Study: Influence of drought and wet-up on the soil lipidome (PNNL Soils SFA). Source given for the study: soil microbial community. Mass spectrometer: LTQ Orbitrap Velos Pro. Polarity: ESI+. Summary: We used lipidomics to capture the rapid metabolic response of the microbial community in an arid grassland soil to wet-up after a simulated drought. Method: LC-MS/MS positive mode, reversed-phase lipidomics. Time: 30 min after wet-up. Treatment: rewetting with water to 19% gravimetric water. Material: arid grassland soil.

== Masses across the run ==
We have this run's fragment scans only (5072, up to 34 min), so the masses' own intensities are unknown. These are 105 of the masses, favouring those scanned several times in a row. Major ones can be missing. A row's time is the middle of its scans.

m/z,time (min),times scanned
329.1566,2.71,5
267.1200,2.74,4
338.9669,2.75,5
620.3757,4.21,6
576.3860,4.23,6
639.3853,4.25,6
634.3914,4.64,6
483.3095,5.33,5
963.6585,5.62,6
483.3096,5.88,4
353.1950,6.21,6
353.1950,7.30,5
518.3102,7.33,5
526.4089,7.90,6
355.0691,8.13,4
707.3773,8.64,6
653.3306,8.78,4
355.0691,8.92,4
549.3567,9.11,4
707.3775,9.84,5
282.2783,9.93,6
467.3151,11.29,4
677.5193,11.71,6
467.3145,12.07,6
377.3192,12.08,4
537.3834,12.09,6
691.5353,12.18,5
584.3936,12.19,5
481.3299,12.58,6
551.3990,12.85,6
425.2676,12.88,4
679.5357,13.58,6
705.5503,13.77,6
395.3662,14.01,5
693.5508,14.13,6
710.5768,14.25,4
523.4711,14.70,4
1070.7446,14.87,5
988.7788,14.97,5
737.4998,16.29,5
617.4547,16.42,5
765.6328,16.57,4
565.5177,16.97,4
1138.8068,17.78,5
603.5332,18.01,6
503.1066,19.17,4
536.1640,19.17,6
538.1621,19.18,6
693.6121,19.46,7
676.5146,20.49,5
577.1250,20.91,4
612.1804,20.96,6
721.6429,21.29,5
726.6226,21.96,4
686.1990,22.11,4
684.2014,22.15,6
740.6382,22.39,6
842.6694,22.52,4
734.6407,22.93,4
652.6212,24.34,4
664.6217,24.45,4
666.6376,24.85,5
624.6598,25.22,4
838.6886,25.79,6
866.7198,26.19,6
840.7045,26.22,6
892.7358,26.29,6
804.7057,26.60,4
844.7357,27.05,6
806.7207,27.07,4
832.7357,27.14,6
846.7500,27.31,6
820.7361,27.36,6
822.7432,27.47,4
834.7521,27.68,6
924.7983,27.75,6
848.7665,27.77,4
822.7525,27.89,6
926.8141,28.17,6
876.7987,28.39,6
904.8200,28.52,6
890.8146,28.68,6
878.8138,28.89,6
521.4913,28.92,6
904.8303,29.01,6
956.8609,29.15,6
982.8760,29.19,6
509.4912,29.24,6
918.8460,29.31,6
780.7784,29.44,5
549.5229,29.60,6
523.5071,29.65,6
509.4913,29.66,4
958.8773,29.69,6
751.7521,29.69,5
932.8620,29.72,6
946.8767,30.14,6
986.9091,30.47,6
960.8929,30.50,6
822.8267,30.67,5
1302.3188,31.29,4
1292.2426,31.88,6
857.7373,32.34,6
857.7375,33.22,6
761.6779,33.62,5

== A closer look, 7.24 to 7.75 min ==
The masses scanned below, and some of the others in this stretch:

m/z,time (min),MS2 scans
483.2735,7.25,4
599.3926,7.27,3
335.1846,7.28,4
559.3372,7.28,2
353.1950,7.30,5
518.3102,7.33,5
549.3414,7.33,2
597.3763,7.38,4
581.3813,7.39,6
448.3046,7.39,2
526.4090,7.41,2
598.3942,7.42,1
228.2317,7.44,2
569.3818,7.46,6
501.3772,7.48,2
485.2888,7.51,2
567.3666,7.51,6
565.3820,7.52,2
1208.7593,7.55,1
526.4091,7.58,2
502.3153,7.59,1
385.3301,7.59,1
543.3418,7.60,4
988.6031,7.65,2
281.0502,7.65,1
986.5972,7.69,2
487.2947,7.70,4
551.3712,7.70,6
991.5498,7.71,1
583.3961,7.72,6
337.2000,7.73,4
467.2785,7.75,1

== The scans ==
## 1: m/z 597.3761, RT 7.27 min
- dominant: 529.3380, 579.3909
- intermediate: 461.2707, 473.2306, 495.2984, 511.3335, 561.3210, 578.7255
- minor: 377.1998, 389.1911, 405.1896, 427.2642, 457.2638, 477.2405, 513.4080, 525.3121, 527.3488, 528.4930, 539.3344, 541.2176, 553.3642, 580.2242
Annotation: The ion is C36H53O7+. A better scan would help confirm this. Much of the strong signal is not assigned to this ion.

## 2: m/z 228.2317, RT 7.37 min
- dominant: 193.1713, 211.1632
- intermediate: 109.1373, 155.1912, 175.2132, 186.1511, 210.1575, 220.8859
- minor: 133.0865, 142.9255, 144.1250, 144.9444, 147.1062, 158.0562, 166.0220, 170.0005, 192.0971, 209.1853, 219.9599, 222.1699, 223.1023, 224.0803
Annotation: Tentative composition C14H30NO+. A better scan would help confirm this. Much of the strong signal is not assigned to this ion.

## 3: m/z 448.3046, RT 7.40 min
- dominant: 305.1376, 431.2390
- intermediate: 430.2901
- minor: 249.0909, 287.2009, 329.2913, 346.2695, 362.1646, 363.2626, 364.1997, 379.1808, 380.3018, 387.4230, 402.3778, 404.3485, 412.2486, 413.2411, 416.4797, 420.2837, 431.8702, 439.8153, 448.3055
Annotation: The ion is C26H42NO5+. A better scan would help confirm this.

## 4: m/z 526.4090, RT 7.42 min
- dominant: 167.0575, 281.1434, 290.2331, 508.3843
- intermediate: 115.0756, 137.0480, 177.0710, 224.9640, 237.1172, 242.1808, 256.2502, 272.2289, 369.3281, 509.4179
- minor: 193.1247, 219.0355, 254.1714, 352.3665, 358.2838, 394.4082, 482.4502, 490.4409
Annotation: Tentative composition C30H56NO6+.

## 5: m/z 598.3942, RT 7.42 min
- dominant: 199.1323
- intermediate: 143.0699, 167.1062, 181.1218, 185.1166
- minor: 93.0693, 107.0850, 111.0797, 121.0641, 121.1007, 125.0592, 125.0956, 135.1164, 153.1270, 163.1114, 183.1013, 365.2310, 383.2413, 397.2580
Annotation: [M+NH4]+ of C32H52O9, probably ADC toxin 1, CCC1CC2CCC(O2)C(C)C(=O)OC(CC)CC2CCC(O2)C(C)C(=O)OC(C)CC2CCC(O2)C(C)C(=O)O1. (p = 0.78).
Peak assignments: 143.0699 C7H11O3+ | 163.1114 C11H15O+ | 167.1062 C10H15O2+ | 181.1218 C11H17O2+ | 185.1166 C10H17O3+ | 199.1323 C11H19O3+ | 383.2413 C21H35O6+
Ranked candidates for C32H52O9 [M+NH4]+: 0.78 ADC toxin 1, CCC1CC2CCC(O2)C(C)C(=O)OC(CC)CC2CCC(O2)C(C)C(=O)OC(C)CC2CCC(O2)C(C)C(=O)O1 | 0.22 something else

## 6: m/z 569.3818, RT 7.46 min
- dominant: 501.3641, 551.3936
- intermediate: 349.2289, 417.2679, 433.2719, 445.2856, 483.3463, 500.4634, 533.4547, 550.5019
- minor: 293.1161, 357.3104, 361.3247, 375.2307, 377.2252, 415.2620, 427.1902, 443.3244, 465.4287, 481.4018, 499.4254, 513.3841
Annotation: The ion is C35H53O6+. A better scan would help confirm this. Much of the strong signal is not assigned to this ion.

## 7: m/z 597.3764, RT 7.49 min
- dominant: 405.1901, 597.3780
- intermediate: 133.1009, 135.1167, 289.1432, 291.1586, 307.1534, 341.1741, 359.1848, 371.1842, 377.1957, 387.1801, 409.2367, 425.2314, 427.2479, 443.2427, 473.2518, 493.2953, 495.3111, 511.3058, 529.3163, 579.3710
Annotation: Likely formula C36H52O7 ([M+H]+, ion C36H53O7+). (p = 0.73).
Peak assignments: 133.1009 C10H13+ | 135.1167 C10H15+ | 289.1432 C17H21O4+ | 291.1586 C17H23O4+ | 307.1534 C17H23O5+ | 341.1741 C21H25O4+ | 359.1848 C21H27O5+ | 371.1842 C22H27O5+ | 377.1957 C21H29O6+ | 387.1801 C22H27O6+ | 405.1901 C22H29O7+ | 409.2367 C26H33O4+ | 425.2314 C26H33O5+ | 427.2479 C26H35O5+ | 443.2427 C26H35O6+ | 473.2518 C27H37O7+ | 493.2953 C31H41O5+ | 495.3111 C31H43O5+ | 511.3058 C31H43O6+ | 529.3163 C31H45O7+ | 597.3780 C36H53O7+ precursor

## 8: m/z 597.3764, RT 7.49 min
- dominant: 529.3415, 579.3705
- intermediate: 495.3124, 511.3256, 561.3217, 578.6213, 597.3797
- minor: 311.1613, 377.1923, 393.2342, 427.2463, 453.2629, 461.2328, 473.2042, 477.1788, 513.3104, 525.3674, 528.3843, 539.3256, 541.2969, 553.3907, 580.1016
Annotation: The ion is C36H53O7+. A better scan would help confirm this.

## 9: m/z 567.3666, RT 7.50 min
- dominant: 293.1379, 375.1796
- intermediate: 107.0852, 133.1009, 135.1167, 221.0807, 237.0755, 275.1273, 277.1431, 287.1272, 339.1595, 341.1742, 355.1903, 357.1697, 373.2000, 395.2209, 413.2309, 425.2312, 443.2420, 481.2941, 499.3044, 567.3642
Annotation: Likely formula C35H50O6 ([M+H]+, ion C35H51O6+). (p = 0.84).
Peak assignments: 107.0852 C8H11+ | 133.1009 C10H13+ | 135.1167 C10H15+ | 221.0807 C12H13O4+ | 237.0755 C12H13O5+ | 275.1273 C16H19O4+ | 277.1431 C16H21O4+ | 287.1272 C17H19O4+ | 293.1379 C16H21O5+ | 339.1595 C21H23O4+ | 341.1742 C21H25O4+ | 355.1903 C22H27O4+ | 357.1697 C21H25O5+ | 373.2000 C22H29O5+ | 375.1796 C21H27O6+ | 395.2209 C25H31O4+ | 413.2309 C25H33O5+ | 425.2312 C26H33O5+ | 443.2420 C26H35O6+ | 481.2941 C30H41O5+ | 499.3044 C30H43O6+ | 567.3642 C35H51O6+ precursor

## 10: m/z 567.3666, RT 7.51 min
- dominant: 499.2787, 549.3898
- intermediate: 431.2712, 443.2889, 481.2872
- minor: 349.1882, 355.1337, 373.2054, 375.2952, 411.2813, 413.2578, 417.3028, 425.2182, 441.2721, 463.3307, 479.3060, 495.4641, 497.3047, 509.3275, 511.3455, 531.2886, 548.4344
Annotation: The ion is C35H51O6+. A better scan would help confirm this. Much of the strong signal is not assigned to this ion.

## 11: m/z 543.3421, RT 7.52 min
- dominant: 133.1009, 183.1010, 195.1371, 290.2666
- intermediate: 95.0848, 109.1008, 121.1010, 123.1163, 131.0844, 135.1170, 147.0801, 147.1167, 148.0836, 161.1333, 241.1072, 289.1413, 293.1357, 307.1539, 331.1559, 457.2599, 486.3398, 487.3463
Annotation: Tentative composition C31H47N2O6+. A better scan would help confirm this. (p = 0.80).
Peak assignments: 95.0848 C7H11+ | 109.1008 C8H13+ | 121.1010 C9H13+ | 123.1163 C9H15+ | 131.0844 C10H11+ | 133.1009 C10H13+ | 135.1170 C10H15+ | 147.0801 C10H11O+ | 147.1167 C11H15+ | 183.1010 C10H15O3+ | 195.1371 C12H19O2+ | 241.1072 C12H17O5+ | 307.1539 C17H23O5+ | 457.2599 C30H35NO3+•

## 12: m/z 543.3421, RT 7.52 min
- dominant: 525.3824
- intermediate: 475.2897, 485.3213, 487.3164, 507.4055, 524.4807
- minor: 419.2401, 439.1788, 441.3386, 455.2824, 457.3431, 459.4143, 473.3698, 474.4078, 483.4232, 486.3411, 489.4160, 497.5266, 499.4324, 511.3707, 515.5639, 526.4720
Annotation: Tentative composition C31H47N2O6+. A better scan would help confirm this. Much of the strong signal is not assigned to this ion.

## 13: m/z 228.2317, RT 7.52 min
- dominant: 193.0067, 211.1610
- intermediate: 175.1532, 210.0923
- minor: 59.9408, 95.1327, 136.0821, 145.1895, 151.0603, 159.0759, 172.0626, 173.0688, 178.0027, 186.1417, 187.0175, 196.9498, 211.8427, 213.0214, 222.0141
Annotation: Tentative composition C14H30NO+. A better scan would help confirm this. Much of the strong signal is not assigned to this ion.

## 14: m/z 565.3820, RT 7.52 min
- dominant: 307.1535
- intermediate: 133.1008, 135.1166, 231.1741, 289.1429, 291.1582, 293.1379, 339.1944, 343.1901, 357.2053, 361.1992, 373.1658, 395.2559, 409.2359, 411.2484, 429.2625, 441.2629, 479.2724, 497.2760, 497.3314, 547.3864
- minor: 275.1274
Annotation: Fragments with one fitting formula: 135.1166 C10H15+, 133.1008 C10H13+. Formula: undetermined. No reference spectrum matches.

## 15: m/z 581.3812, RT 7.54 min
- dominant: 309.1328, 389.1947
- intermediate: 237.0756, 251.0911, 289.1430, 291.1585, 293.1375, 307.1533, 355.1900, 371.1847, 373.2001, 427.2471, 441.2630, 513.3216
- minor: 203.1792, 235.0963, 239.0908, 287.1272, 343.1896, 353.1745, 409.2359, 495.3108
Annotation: Tentative composition C36H53O6+. (p = 0.58).
Peak assignments: 203.1792 C15H23+ | 235.0963 C13H15O4+ | 237.0756 C12H13O5+ | 239.0908 C12H15O5+ | 251.0911 C13H15O5+ | 287.1272 C17H19O4+ | 289.1430 C17H21O4+ | 291.1585 C17H23O4+ | 293.1375 C16H21O5+ | 307.1533 C17H23O5+ | 309.1328 C16H21O6+ | 343.1896 C21H27O4+ | 353.1745 C22H25O4+ | 355.1900 C22H27O4+ | 371.1847 C22H27O5+ | 373.2001 C22H29O5+ | 389.1947 C22H29O6+ | 409.2359 C26H33O4+ | 427.2471 C26H35O5+ | 441.2630 C27H37O5+ | 495.3108 C31H43O5+ | 513.3216 C31H45O6+

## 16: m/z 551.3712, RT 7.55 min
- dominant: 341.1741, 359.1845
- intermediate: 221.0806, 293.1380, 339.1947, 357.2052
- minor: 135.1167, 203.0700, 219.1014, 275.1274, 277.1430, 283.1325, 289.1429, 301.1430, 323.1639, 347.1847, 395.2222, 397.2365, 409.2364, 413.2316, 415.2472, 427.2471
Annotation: Likely formula C35H50O5 ([M+H]+, ion C35H51O5+). (p = 0.75). Likely class: Prenol lipids.
Peak assignments: 219.1014 C13H15O3+ | 221.0806 C12H13O4+ | 275.1274 C16H19O4+ | 277.1430 C16H21O4+ | 283.1325 C18H19O3+ | 289.1429 C17H21O4+ | 293.1380 C16H21O5+ | 301.1430 C18H21O4+ | 323.1639 C21H23O3+ | 339.1947 C22H27O3+ | 341.1741 C21H25O4+ | 357.2052 C22H29O4+ | 359.1845 C21H27O5+ | 395.2222 C25H31O4+ | 397.2365 C25H33O4+ | 409.2364 C26H33O4+ | 415.2472 C25H35O5+ | 427.2471 C26H35O5+

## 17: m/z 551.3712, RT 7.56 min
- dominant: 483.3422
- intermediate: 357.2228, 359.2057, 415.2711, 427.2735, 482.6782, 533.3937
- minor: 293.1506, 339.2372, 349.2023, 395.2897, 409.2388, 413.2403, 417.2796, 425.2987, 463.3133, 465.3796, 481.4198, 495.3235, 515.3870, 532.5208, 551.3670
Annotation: Tentative composition C35H51O5+. A better scan would help confirm this. Much of the strong signal is not assigned to this ion.

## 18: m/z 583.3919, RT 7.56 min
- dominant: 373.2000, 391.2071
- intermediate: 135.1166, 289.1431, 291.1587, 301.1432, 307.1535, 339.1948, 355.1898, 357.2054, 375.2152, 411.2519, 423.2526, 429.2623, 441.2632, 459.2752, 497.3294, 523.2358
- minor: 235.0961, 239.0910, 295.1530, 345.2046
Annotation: Fragments with one fitting formula: 135.1166 C10H15+. Formula: undetermined. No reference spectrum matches.

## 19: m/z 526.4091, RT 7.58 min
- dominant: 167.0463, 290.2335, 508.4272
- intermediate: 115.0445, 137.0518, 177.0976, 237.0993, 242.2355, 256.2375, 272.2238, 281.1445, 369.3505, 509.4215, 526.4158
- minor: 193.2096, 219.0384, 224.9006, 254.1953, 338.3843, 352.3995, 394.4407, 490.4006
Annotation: Tentative composition C30H56NO6+. A better scan would help confirm this. Much of the strong signal is not assigned to this ion.

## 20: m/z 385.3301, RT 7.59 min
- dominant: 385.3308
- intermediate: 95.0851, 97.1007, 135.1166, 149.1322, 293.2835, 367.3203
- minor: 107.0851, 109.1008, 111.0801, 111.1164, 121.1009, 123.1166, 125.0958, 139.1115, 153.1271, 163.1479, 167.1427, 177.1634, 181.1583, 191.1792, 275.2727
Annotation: A weak lead: MG 20:1, C23H44O4, [M+H]+. (p = 0.59).
Peak assignments: 95.0851 C7H11+ | 97.1007 C7H13+ | 107.0851 C8H11+ | 109.1008 C8H13+ | 111.0801 C7H11O+ | 111.1164 C8H15+ | 121.1009 C9H13+ | 123.1166 C9H15+ | 125.0958 C8H13O+ | 135.1166 C10H15+ | 139.1115 C9H15O+ | 149.1322 C11H17+ | 153.1271 C10H17O+ | 163.1479 C12H19+ | 167.1427 C11H19O+ | 177.1634 C13H21+ | 181.1583 C12H21O+ | 191.1792 C14H23+ | 275.2727 C20H35+ | 293.2835 C20H37O+ | 367.3203 C23H43O3+ | 385.3308 C23H45O4+ precursor

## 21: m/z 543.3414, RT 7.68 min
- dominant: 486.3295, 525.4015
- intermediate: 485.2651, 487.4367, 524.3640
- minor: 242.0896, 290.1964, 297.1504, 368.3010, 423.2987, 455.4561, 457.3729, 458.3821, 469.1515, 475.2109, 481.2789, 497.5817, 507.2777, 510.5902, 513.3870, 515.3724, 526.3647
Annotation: Tentative composition C31H47N2O6+. A better scan would help confirm this.

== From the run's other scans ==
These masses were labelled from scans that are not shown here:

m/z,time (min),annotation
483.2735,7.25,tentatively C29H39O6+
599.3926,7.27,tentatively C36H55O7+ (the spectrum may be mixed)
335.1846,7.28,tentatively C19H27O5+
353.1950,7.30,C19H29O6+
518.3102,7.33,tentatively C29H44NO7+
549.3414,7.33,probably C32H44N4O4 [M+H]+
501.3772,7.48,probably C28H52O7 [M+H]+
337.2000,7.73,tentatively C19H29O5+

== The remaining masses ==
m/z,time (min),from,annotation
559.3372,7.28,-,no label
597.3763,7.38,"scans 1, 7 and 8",probably C36H52O7 [M+H]+
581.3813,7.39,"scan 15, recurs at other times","tentatively C36H53O6+ (perhaps background, or a peak's tail)"
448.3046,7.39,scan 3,probably C26H42NO5+
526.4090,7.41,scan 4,tentatively C30H56NO6+
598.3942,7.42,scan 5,"likely ADC toxin 1, C32H52O9 [M+NH4]+"
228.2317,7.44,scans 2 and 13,tentatively C14H30NO+ (the spectrum may be mixed)
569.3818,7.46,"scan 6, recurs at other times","probably C35H53O6+ (the spectrum may be mixed) (perhaps background, or a peak's tail)"
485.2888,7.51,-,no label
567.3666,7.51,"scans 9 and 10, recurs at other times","probably C35H50O6 [M+H]+ (perhaps background, or a peak's tail)"
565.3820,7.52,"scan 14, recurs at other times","no label (perhaps background, or a peak's tail)"
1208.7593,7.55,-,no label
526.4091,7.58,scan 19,tentatively C30H56NO6+ (the spectrum may be mixed)
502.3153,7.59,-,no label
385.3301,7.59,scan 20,"tentatively MG 20:1, C23H44O4 [M+H]+"
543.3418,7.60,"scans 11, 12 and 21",tentatively C31H47N2O6+
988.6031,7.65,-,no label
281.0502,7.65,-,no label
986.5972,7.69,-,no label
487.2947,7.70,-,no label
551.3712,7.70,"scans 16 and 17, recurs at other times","probably C35H50O5 [M+H]+ (perhaps background, or a peak's tail)"
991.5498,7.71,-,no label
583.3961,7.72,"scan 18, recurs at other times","no label (perhaps background, or a peak's tail)"
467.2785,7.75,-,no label